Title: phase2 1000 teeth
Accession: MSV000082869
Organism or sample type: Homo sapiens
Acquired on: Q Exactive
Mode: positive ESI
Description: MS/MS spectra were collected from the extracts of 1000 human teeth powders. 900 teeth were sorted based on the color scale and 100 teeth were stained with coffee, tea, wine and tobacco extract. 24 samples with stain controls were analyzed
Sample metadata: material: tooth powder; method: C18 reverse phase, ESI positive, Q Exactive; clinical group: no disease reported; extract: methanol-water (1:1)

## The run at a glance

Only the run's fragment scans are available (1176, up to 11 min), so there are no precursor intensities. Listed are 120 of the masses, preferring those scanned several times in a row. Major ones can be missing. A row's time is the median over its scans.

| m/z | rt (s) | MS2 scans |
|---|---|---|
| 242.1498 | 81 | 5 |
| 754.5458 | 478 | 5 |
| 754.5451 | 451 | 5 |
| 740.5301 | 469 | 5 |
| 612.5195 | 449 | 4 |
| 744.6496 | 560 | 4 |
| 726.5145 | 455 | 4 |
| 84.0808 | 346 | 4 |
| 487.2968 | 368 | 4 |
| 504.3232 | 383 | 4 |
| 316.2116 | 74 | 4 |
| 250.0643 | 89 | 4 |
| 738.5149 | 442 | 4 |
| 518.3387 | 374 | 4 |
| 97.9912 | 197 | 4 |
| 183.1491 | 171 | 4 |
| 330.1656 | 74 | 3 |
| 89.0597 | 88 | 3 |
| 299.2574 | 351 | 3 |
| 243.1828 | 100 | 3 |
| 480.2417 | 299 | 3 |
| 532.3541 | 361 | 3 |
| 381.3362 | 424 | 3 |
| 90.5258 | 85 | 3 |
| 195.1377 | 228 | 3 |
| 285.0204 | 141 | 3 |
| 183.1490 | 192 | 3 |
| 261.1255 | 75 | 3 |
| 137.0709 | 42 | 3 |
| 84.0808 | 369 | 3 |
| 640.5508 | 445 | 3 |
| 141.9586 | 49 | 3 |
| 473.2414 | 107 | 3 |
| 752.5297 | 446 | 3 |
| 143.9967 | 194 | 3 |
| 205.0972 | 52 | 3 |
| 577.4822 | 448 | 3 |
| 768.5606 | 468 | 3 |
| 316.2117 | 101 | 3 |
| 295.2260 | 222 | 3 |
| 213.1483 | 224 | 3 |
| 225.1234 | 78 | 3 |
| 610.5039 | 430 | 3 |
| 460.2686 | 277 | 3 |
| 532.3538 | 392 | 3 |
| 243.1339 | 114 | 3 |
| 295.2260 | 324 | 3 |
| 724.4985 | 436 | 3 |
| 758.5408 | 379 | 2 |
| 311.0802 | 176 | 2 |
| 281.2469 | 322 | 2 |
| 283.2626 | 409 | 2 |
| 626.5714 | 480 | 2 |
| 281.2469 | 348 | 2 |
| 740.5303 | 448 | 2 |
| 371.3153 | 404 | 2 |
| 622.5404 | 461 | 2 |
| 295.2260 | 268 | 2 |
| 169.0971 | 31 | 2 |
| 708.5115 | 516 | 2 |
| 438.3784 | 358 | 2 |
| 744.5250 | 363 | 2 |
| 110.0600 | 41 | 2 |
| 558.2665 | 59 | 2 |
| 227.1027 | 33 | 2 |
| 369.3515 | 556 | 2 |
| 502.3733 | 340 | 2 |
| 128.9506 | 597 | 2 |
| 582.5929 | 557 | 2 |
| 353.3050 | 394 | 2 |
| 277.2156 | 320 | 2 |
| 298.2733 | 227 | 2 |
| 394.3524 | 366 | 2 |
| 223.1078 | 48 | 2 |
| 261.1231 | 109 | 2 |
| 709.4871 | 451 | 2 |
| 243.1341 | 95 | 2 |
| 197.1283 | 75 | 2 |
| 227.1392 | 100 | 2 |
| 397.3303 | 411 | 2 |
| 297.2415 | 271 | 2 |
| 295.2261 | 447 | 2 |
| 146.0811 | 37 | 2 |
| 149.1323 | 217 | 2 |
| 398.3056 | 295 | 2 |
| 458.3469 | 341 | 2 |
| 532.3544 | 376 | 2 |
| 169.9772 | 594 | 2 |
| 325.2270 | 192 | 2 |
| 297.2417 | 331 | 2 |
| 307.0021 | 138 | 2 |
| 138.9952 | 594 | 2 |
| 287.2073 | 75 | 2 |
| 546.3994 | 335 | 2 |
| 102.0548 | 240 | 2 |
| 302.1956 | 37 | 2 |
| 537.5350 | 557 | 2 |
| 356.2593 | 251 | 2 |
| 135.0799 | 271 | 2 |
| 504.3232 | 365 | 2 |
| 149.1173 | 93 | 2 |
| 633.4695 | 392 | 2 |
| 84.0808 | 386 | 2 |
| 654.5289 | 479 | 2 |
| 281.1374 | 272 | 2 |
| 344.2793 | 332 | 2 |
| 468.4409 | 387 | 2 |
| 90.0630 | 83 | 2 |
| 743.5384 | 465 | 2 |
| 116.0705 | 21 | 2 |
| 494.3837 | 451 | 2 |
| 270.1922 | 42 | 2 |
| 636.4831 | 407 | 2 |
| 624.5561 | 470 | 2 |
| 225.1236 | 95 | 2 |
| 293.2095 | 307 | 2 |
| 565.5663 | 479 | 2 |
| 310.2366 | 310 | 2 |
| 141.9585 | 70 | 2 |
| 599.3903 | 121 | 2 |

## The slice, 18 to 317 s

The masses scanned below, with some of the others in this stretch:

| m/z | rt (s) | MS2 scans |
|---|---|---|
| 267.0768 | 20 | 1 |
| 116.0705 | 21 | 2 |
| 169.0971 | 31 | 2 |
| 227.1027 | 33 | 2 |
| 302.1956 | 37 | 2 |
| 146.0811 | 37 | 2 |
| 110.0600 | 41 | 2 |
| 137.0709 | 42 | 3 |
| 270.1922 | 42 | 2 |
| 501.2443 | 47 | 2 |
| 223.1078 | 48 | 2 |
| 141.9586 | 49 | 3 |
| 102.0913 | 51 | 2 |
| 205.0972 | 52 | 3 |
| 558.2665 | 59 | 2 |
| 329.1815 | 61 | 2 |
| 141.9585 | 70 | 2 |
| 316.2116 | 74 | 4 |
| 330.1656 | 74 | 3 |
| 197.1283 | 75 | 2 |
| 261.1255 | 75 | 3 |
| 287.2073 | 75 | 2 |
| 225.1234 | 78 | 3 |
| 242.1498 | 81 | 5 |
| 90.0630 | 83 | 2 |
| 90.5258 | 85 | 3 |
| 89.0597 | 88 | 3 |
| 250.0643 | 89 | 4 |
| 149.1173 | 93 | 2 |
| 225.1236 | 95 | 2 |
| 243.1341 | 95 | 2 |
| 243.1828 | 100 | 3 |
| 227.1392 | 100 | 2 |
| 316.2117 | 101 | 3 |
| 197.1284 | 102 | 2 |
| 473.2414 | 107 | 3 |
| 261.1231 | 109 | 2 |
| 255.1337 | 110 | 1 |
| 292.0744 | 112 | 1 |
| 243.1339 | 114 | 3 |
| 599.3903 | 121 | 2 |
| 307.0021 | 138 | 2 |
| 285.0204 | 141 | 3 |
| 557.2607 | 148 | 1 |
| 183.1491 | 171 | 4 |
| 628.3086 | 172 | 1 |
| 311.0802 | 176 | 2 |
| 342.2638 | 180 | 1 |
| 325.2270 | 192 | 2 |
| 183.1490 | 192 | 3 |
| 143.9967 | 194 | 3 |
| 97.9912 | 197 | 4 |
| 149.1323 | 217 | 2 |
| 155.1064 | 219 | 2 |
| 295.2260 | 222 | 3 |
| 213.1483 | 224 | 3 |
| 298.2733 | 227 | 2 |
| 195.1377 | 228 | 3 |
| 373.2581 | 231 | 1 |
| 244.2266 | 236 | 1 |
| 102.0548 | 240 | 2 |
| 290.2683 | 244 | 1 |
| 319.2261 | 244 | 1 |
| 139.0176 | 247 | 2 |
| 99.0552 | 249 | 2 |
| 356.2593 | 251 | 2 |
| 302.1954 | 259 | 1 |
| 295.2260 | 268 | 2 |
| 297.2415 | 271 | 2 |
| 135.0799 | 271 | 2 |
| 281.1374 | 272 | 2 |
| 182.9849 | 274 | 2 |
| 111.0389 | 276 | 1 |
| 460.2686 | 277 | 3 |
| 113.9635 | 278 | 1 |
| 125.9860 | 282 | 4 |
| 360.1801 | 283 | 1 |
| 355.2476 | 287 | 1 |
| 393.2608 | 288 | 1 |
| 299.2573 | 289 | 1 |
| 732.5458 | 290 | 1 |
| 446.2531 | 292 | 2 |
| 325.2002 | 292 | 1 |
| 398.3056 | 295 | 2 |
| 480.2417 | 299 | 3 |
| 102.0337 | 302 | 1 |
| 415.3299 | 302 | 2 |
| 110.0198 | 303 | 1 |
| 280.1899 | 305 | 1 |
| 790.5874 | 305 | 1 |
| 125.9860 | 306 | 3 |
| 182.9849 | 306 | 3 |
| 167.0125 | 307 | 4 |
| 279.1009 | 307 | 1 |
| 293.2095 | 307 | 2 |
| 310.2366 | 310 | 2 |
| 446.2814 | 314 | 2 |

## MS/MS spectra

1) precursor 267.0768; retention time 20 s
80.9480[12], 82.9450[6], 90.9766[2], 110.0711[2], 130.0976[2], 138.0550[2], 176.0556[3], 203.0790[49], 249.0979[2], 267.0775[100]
Likely formula C10H16N2O3S ([M+Na]+, ion C10H16N2NaO3S+). Class: Carboxylic acids and derivatives. This ion alone may not settle the call.
Peaks: m/z 267.0775 C10H16N2NaO3S+ precursor; m/z 203.0790 C9H12N2NaO2+ (loss of CH4OS)

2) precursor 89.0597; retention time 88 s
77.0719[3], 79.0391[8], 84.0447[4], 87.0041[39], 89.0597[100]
The ion is C4H9O2+. A better scan would help confirm this.

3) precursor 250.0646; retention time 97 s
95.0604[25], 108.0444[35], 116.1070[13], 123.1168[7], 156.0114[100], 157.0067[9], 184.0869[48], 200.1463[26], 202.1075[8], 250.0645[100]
Formula C11H11N3O2S, ion [M+H]+. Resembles Sulfapyridine (c1cc(N)ccc1S(=O)(=O)Nc1ccccn1) but not peak for peak; possibly an isomer.
Peaks: m/z 250.0645 C11H12N3O2S+ precursor; m/z 184.0869 C11H10N3+ (loss of H2O2S); m/z 157.0067 C5H5N2O2S+ (loss of C6H7N); m/z 156.0114 C6H6NO2S+ (loss of C5H6N2); m/z 108.0444 C6H6NO+; m/z 95.0604 C5H7N2+

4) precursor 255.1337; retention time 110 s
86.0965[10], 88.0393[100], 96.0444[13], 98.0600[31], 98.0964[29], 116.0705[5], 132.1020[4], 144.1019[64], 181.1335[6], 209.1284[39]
Likely formula C12H18N2O4 ([M+H]+, ion C12H19N2O4+).
Peaks: m/z 209.1284 C11H17N2O2+ (loss of CH2O2); m/z 181.1335 C10H17N2O+ (loss of C2H2O3); m/z 144.1019 C7H14NO2+; m/z 132.1020 C6H14NO2+; m/z 116.0705 C5H10NO2+; m/z 98.0964 C6H12N+; m/z 98.0600 C5H8NO+; m/z 96.0444 C5H6NO+; m/z 88.0393 C3H6NO2+; m/z 86.0965 C5H12N+

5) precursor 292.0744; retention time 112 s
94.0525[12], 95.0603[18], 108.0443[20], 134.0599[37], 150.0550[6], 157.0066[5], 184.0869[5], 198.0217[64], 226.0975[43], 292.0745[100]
Likely CC(=O)Nc1ccc(S(=O)(=O)Nc2ccccn2)cc1 (C13H13N3O3S, [M+H]+).
Possible structures for C13H13N3O3S [M+H]+ (probability): CC(=O)Nc1ccc(S(=O)(=O)Nc2ccccn2)cc1 (0.82); other (0.18)
Peaks: m/z 292.0745 C13H14N3O3S+ precursor; m/z 226.0975 C13H12N3O+ (loss of H2O2S); m/z 198.0217 C8H8NO3S+ (*S(=O)(=O)c1ccc(NC(C)=O)cc1); m/z 184.0869 C11H10N3+; m/z 157.0066 C5H5N2O2S+ (*S(=O)(=O)Nc1ccccn1); m/z 150.0550 C8H8NO2+; m/z 134.0599 C8H8NO+ (*c1ccc(NC(C)=O)cc1); m/z 108.0443 C6H6NO+; m/z 95.0603 C5H7N2+ (*Nc1ccccn1); m/z 94.0525 C5H6N2+•

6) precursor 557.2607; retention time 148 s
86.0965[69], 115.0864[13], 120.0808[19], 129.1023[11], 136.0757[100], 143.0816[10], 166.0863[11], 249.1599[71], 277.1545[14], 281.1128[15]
Likely formula C28H36N4O8 ([M+H]+, ion C28H37N4O8+). Class: Polypeptides.
Possible structures for C28H36N4O8 [M+H]+ (probability): CC(C)CC(NC(=O)C(N)Cc1ccc(O)cc1)C(=O)NC(CC(=O)O)C(=O)NC(Cc1ccccc1)C(=O)O (in silico) (0.13); CCC(C)C(NC(=O)C(N)Cc1ccc(O)cc1)C(=O)NC(CC(=O)O)C(=O)NC(Cc1ccccc1)C(=O)O (in silico) (0.03); other (0.84)
Peaks: m/z 281.1128 C13H17N2O5+; m/z 277.1545 C15H21N2O3+; m/z 249.1599 C14H21N2O2+; m/z 166.0863 C9H12NO2+; m/z 143.0816 C6H11N2O2+; m/z 136.0757 C8H10NO+; m/z 129.1023 C6H13N2O+; m/z 120.0808 C8H10N+; m/z 115.0864 C5H11N2O+; m/z 86.0965 C5H12N+

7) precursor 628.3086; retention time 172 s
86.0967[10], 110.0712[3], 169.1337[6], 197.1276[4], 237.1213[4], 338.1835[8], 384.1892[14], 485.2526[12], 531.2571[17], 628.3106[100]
Likely formula C33H43N5O6 ([M+Na]+, ion C33H43N5NaO6+).
Possible structures for C33H43N5O6 [M+Na]+ (probability): CC(C)C(N)C(=O)N1CCCC1C(=O)NC(Cc1ccccc1)C(=O)NC(Cc1ccccc1)C(=O)N1CCCC1C(=O)O (in silico) (0.15); CC=C(NC(=O)C(N)C(C)CC)C(=O)NC(Cc1ccccc1)C(=O)NC(Cc1ccccc1)C(=O)N1CCCC1C(=O)O (in silico) (0.03); other (0.82)
Peaks: m/z 628.3106 C33H43N5NaO6+ precursor; m/z 531.2571 C28H36N4NaO5+ (loss of C5H7NO); m/z 237.1213 C10H18N2NaO3+; m/z 197.1276 C10H17N2O2+; m/z 169.1337 C9H17N2O+; m/z 110.0712 C5H8N3+; m/z 86.0967 C5H12N+

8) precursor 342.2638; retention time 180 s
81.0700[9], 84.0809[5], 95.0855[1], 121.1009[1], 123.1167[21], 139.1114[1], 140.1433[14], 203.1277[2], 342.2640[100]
The ion is C19H36NO4+. Class: Fatty Acyls.
Peaks: m/z 342.2640 C19H36NO4+ precursor; m/z 203.1277 C10H19O4+; m/z 140.1433 C9H18N+; m/z 123.1167 C9H15+; m/z 95.0855 C7H11+; m/z 84.0809 C5H10N+; m/z 81.0700 C6H9+

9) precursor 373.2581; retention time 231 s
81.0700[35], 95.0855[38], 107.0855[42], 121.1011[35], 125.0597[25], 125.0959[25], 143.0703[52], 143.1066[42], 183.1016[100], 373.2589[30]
Likely formula C20H36O6 ([M+H]+, ion C20H37O6+).
Possible structures for C20H36O6 [M+H]+ (probability): CCC1OC(=O)C(C)C(O)C(C)C(O)C(C)CC(C)C(=O)CC(O)C1C (0.08); CCC1CC(O)C(C)C(=O)C(C)CC(C)C(O)C(C)C(O)C(C)C(=O)O1 (0.04); CCC1OC(=O)C(C)C(O)C(C)C(O)CCC(C)C(=O)C(C)C(O)C1C (0.03); other (0.85)
Peaks: m/z 373.2589 C20H37O6+ precursor; m/z 183.1016 C10H15O3+; m/z 143.1066 C8H15O2+; m/z 143.0703 C7H11O3+; m/z 125.0959 C8H13O+; m/z 125.0597 C7H9O2+; m/z 121.1011 C9H13+; m/z 107.0855 C8H11+; m/z 95.0855 C7H11+; m/z 81.0700 C6H9+

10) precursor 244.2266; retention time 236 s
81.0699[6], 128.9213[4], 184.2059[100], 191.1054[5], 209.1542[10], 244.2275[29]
Likely formula C14H29NO2 ([M+H]+, ion C14H30NO2+).
Peaks: m/z 244.2275 C14H30NO2+ precursor; m/z 184.2059 C12H26N+ (loss of C2H4O2); m/z 81.0699 C6H9+

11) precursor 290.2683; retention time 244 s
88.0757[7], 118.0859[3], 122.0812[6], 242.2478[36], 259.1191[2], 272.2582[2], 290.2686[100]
Likely formula C16H35NO3 ([M+H]+, ion C16H36NO3+). Class: Organonitrogen compounds.
Possible structures for C16H35NO3 [M+H]+ (probability): N,N-bis(2-hydroxyethyl)dodecan-1-amine oxide, CCCCCCCCCCCC[N+]([O-])(CCO)CCO (0.46); other (0.54)
Peaks: m/z 290.2686 C16H36NO3+ precursor; m/z 272.2582 C16H34NO2+ (loss of H2O); m/z 242.2478 C15H32NO+ (loss of CH4O2); m/z 122.0812 C4H12NO3+; m/z 118.0859 C5H12NO2+; m/z 88.0757 C4H10NO+

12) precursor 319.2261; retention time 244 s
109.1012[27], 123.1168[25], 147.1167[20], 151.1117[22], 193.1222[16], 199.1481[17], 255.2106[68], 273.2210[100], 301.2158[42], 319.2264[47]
The ion is C20H31O3+.
Peaks: m/z 319.2264 C20H31O3+ precursor; m/z 301.2158 C20H29O2+ (loss of H2O); m/z 273.2210 C19H29O+ (loss of CH2O2); m/z 255.2106 C19H27+ (loss of CH2O2 + H2O); m/z 199.1481 C15H19+; m/z 193.1222 C12H17O2+; m/z 151.1117 C10H15O+; m/z 147.1167 C11H15+; m/z 123.1168 C9H15+; m/z 109.1012 C8H13+

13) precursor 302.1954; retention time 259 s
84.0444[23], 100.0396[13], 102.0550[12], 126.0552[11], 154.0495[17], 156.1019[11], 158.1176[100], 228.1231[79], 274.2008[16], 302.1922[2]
Likely formula C15H27NO5 ([M+H]+, ion C15H28NO5+).
Peaks: m/z 274.2008 C14H28NO4+ (loss of CO); m/z 228.1231 C11H18NO4+ (loss of C4H10O); m/z 158.1176 C8H16NO2+; m/z 156.1019 C8H14NO2+; m/z 154.0495 C7H8NO3+; m/z 126.0552 C6H8NO2+; m/z 102.0550 C4H8NO2+; m/z 100.0396 C4H6NO2+; m/z 84.0444 C4H6NO+

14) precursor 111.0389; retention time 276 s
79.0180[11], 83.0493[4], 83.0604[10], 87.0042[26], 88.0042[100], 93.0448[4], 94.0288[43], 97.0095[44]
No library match. No confident formula.

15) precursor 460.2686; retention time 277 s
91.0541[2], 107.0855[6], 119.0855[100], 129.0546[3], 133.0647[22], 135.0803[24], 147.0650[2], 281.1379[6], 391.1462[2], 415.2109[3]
Tentatively N=C(N)c1ccc(OCCCC2CCN(CCCOc3ccc(C(=N)N)cc3)CC2)cc1 (C25H35N5O2, [M+Na]+). A better scan would help confirm this.
Possible structures for C25H35N5O2 [M+Na]+ (probability): N=C(N)c1ccc(OCCCC2CCN(CCCOc3ccc(C(=N)N)cc3)CC2)cc1 (0.58); other (0.42)
Peaks: m/z 281.1379 C14H18N4NaO+; m/z 135.0803 C9H11O+; m/z 133.0647 C9H9O+; m/z 119.0855 C9H11+; m/z 107.0855 C8H11+

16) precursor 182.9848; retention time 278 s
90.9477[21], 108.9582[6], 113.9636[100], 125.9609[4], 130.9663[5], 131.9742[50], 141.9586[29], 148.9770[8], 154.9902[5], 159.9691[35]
Reads as inorganic or metal-containing ion.

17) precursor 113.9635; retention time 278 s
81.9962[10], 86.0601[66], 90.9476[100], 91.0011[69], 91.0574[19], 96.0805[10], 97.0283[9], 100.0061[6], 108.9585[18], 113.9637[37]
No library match. No confident formula.

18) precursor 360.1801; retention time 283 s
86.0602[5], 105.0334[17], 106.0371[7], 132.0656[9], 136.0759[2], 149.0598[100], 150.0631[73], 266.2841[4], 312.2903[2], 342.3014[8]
Ion formula probably C20H26NO5+.
Peaks: m/z 149.0598 C9H9O2+; m/z 132.0656 C5H10NO3+; m/z 105.0334 C7H5O+; m/z 86.0602 C4H8NO+

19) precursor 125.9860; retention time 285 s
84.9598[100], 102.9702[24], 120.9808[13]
Probably not a sample metabolite as such: calcium adduct ion, CaC3H4NO2+.

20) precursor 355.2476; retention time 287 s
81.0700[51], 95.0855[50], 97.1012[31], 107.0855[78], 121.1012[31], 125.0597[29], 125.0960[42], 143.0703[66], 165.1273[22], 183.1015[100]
Likely formula C20H34O5 ([M+H]+, ion C20H35O5+).
Possible structures for C20H34O5 [M+H]+ (probability): CCC1OC(=O)C(C)C(O)C(C)C(O)C(C)CCC(=O)C(C)=CC1C (0.08); CCC1OC(=O)C(C)C(O)CC(O)C(C)CC(C)C(=O)C(C)=CC1C (0.06); Dihydronarbonolide, CCC1OC(=O)C(C)C(=O)C(C)C(O)C(C)CC(C)C(O)C=CC1C (0.04); other (0.82)
Peaks: m/z 183.1015 C10H15O3+; m/z 165.1273 C11H17O+; m/z 143.0703 C7H11O3+; m/z 125.0960 C8H13O+; m/z 125.0597 C7H9O2+; m/z 121.1012 C9H13+; m/z 107.0855 C8H11+; m/z 97.1012 C7H13+; m/z 95.0855 C7H11+; m/z 81.0700 C6H9+

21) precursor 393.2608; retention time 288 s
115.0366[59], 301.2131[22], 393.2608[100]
Ion formula probably C21H38NaO5+.
Peaks: m/z 393.2608 C21H38NaO5+ precursor; m/z 301.2131 C18H30NaO2+ (loss of C3H8O3); m/z 115.0366 C3H8NaO3+

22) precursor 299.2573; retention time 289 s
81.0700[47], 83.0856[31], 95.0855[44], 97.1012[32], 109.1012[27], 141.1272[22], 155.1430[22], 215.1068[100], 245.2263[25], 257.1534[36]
Likely formula C18H34O3 ([M+H]+, ion C18H35O3+).
Peaks: m/z 245.2263 C18H29+ (loss of 3 H2O); m/z 155.1430 C10H19O+; m/z 141.1272 C9H17O+; m/z 109.1012 C8H13+; m/z 97.1012 C7H13+; m/z 95.0855 C7H11+; m/z 83.0856 C6H11+; m/z 81.0700 C6H9+

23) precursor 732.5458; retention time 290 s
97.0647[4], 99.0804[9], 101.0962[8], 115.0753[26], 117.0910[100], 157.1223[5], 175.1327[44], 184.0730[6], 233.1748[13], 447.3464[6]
Likely PPG (12), CC(O)COC(C)COC(C)COC(C)COC(C)COC(C)COC(C)COC(C)COC(C)COC(C)COC(C)COC(C)CO (C36H74O13, [M+NH4]+).
Possible structures for C36H74O13 [M+NH4]+ (probability): PPG (12), CC(O)COC(C)COC(C)COC(C)COC(C)COC(C)COC(C)COC(C)COC(C)COC(C)COC(C)COC(C)CO (0.89); other (0.11)
Peaks: m/z 233.1748 C12H25O4+; m/z 175.1327 C9H19O3+; m/z 157.1223 C9H17O2+; m/z 117.0910 C6H13O2+; m/z 115.0753 C6H11O2+; m/z 101.0962 C6H13O+; m/z 99.0804 C6H11O+; m/z 97.0647 C6H9O+

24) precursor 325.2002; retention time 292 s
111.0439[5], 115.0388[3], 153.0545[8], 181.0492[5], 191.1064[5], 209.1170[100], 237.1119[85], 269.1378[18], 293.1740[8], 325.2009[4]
Likely formula C18H28O5 ([M+H]+, ion C18H29O5+).
Peaks: m/z 325.2009 C18H29O5+ precursor; m/z 293.1740 C17H25O4+ (loss of CH4O); m/z 269.1378 C14H21O5+ (loss of C4H8); m/z 237.1119 C13H17O4+ (loss of C5H12O); m/z 209.1170 C12H17O3+; m/z 191.1064 C12H15O2+; m/z 181.0492 C9H9O4+; m/z 153.0545 C8H9O3+; m/z 111.0439 C6H7O2+

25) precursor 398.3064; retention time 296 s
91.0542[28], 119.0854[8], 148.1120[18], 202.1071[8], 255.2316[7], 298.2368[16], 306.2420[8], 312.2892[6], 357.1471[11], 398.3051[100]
Ion formula probably C26H40NO2+.
Peaks: m/z 398.3051 C26H40NO2+ precursor; m/z 306.2420 C19H32NO2+ (loss of C7H8); m/z 255.2316 C16H31O2+; m/z 148.1120 C10H14N+; m/z 119.0854 C9H11+; m/z 91.0542 C7H7+

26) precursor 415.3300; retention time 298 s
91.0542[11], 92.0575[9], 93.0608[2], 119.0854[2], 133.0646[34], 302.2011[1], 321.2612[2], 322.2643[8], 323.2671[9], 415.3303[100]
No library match. Formula candidates: C26H43N2O2+ 0.26. Low-mass fragments fit 119.0854 C9H11+, 91.0542 C7H7+. Commonly read as 91.0542 (benzyl or tropylium), though other structures fit.

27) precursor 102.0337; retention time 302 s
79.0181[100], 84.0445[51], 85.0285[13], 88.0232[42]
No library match. No confident formula.

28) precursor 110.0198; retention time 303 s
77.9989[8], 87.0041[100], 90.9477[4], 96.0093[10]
Reads as inorganic or metal-containing ion.

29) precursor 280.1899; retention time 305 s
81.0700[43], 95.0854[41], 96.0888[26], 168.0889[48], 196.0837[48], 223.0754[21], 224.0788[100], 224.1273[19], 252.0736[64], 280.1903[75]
Ion formula probably C16H26NO3+. This ion alone may not settle the call. Much of the strong signal is not assigned to this ion.

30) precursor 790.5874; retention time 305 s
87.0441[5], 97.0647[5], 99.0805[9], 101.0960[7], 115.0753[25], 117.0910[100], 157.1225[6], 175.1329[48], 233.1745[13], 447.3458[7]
Likely CC(O)COC(C)COC(C)COC(C)COC(C)COC(C)COC(C)COC(C)COC(C)COC(C)COC(C)COC(C)COC(C)CO (C39H80O14, [M+NH4]+).
Possible structures for C39H80O14 [M+NH4]+ (probability): CC(O)COC(C)COC(C)COC(C)COC(C)COC(C)COC(C)COC(C)COC(C)COC(C)COC(C)COC(C)COC(C)CO (0.76); other (0.24)
Peaks: m/z 233.1745 C12H25O4+; m/z 175.1329 C9H19O3+; m/z 157.1225 C9H17O2+; m/z 117.0910 C6H13O2+; m/z 115.0753 C6H11O2+; m/z 101.0960 C6H13O+; m/z 99.0805 C6H11O+; m/z 97.0647 C6H9O+; m/z 87.0441 C4H7O2+

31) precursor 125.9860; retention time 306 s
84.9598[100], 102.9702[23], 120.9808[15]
Probably not a sample metabolite as such: calcium adduct ion, CaC3H4NO2+.

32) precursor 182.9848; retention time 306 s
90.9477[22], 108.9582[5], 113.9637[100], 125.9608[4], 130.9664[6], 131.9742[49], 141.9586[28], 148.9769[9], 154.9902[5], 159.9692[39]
Reads as inorganic or metal-containing ion.

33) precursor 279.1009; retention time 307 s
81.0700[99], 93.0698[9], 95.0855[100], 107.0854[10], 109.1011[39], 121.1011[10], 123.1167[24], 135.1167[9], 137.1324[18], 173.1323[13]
Ion formula probably C18H15O3+.

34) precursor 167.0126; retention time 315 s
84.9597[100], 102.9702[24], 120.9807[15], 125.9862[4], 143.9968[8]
Reads as inorganic or metal-containing ion.

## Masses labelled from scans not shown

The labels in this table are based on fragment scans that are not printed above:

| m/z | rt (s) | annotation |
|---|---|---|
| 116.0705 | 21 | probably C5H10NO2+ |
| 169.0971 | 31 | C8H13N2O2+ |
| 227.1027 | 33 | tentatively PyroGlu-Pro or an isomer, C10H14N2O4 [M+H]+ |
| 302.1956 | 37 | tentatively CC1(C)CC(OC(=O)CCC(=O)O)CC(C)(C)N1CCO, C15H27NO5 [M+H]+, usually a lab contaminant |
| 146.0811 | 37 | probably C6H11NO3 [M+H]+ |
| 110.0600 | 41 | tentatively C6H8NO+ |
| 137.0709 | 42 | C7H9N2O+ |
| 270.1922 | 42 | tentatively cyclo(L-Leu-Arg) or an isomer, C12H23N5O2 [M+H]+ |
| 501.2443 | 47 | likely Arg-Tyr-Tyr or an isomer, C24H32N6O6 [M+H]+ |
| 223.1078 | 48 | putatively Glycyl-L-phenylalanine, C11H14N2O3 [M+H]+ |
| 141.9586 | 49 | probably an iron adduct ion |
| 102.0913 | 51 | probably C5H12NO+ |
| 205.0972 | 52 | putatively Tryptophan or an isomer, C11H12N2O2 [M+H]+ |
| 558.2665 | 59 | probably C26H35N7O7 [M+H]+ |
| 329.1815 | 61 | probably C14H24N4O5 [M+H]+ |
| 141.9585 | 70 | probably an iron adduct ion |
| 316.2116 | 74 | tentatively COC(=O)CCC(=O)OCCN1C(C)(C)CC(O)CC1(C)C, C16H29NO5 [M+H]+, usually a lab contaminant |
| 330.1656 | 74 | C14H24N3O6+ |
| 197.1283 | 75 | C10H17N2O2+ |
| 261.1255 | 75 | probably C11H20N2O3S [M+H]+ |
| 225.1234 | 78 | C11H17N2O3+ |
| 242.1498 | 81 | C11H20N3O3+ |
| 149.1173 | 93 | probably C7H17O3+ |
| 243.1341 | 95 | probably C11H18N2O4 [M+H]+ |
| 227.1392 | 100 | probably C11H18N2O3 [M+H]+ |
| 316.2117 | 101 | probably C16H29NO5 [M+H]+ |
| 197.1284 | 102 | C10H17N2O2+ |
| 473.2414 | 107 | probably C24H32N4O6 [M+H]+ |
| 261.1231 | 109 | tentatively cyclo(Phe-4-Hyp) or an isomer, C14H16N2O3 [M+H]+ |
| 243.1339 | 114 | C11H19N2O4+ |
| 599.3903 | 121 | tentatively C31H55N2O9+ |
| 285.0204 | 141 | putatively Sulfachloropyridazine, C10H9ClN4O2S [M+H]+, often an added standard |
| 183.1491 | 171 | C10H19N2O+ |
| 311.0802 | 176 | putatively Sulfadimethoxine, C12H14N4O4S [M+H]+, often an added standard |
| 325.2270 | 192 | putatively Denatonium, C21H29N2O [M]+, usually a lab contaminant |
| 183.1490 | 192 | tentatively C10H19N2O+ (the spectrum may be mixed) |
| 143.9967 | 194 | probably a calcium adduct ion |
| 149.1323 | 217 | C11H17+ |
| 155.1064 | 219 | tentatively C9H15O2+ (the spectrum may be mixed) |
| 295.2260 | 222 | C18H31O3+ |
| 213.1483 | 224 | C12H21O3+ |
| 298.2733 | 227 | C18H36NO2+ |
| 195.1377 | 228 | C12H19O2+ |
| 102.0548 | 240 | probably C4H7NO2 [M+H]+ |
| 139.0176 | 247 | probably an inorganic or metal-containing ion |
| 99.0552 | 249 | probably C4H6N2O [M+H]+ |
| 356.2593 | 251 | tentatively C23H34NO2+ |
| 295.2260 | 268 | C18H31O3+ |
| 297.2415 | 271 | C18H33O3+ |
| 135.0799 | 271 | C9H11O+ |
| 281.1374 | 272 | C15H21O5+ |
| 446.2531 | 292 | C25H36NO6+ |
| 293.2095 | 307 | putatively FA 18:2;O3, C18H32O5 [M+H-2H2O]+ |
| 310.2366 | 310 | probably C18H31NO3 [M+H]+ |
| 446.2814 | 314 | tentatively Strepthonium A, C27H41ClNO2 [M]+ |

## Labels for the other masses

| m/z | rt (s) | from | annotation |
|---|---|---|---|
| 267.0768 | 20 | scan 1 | probably C10H16N2O3S [M+Na]+ |
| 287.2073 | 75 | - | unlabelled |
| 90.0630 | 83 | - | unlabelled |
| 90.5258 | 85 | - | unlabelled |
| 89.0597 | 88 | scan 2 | probably C4H9O2+ |
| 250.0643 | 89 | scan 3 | tentatively Sulfapyridine or an isomer, C11H11N3O2S [M+H]+, often an added standard |
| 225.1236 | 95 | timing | probably [M+H-H2O]+ of the molecule that gives 243.1341 (C11H18N2O4) |
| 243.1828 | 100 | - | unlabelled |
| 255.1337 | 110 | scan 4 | probably C12H18N2O4 [M+H]+ |
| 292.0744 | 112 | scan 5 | likely CC(=O)Nc1ccc(S(=O)(=O)Nc2ccccn2)cc1, C13H13N3O3S [M+H]+ |
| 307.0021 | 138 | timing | probably [M+Na]+ of the molecule that gives 285.0204 (putatively Sulfachloropyridazine), often an added standard |
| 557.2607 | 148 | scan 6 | probably C28H36N4O8 [M+H]+ |
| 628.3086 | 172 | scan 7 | probably C33H43N5O6 [M+Na]+ |
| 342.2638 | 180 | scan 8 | C19H36NO4+ |
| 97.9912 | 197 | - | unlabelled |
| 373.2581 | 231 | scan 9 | probably C20H36O6 [M+H]+ |
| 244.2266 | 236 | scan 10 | probably C14H29NO2 [M+H]+ |
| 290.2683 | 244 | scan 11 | probably C16H35NO3 [M+H]+ |
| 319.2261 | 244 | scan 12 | C20H31O3+ |
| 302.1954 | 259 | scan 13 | probably C15H27NO5 [M+H]+ |
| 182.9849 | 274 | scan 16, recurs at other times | probably an inorganic or metal-containing ion (perhaps background, or a peak's tail) |
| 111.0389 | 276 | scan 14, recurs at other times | unlabelled (perhaps background, or a peak's tail) |
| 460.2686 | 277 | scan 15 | tentatively N=C(N)c1ccc(OCCCC2CCN(CCCOc3ccc(C(=N)N)cc3)CC2)cc1, C25H35N5O2 [M+Na]+ |
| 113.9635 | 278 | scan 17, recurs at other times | unlabelled (perhaps background, or a peak's tail) |
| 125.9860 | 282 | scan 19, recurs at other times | probably a calcium adduct ion (perhaps background, or a peak's tail) |
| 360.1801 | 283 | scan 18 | tentatively C20H26NO5+ |
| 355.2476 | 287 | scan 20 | probably C20H34O5 [M+H]+ |
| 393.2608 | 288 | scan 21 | tentatively C21H38NaO5+ |
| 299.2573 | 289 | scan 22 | probably C18H34O3 [M+H]+ |
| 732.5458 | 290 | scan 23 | likely PPG (12), C36H74O13 [M+NH4]+, usually a lab contaminant |
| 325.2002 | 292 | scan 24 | probably C18H28O5 [M+H]+ |
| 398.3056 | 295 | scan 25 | tentatively C26H40NO2+ |
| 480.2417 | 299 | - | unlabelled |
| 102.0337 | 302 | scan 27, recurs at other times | unlabelled (perhaps background, or a peak's tail) |
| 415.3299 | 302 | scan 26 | unlabelled |
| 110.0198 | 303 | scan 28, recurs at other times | probably an inorganic or metal-containing ion (perhaps background, or a peak's tail) |
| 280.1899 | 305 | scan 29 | tentatively C16H26NO3+ (the spectrum may be mixed) |
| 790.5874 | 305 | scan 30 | likely CC(O)COC(C)COC(C)COC(C)COC(C)COC(C)COC(C)COC(C)COC(C)COC(C)COC(C)COC(C)COC(C)CO, C39H80O14 [M+NH4]+, usually a lab contaminant |
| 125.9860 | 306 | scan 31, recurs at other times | probably a calcium adduct ion (perhaps background, or a peak's tail) |
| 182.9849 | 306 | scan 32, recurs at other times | probably an inorganic or metal-containing ion (perhaps background, or a peak's tail) |
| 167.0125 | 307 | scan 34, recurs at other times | probably an inorganic or metal-containing ion (perhaps background, or a peak's tail) |
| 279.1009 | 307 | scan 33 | tentatively C18H15O3+ |

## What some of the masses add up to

- At 95 s, 2 masses probably come from one molecule, C11H18N2O4: 243.1341 [M+H]+ and 225.1236 [M+H-H2O]+.
- At 141 s, 2 masses probably come from one molecule, putatively Sulfachloropyridazine (C10H9ClN4O2S), often an added standard: 285.0204 [M+H]+ and 307.0021 [M+Na]+.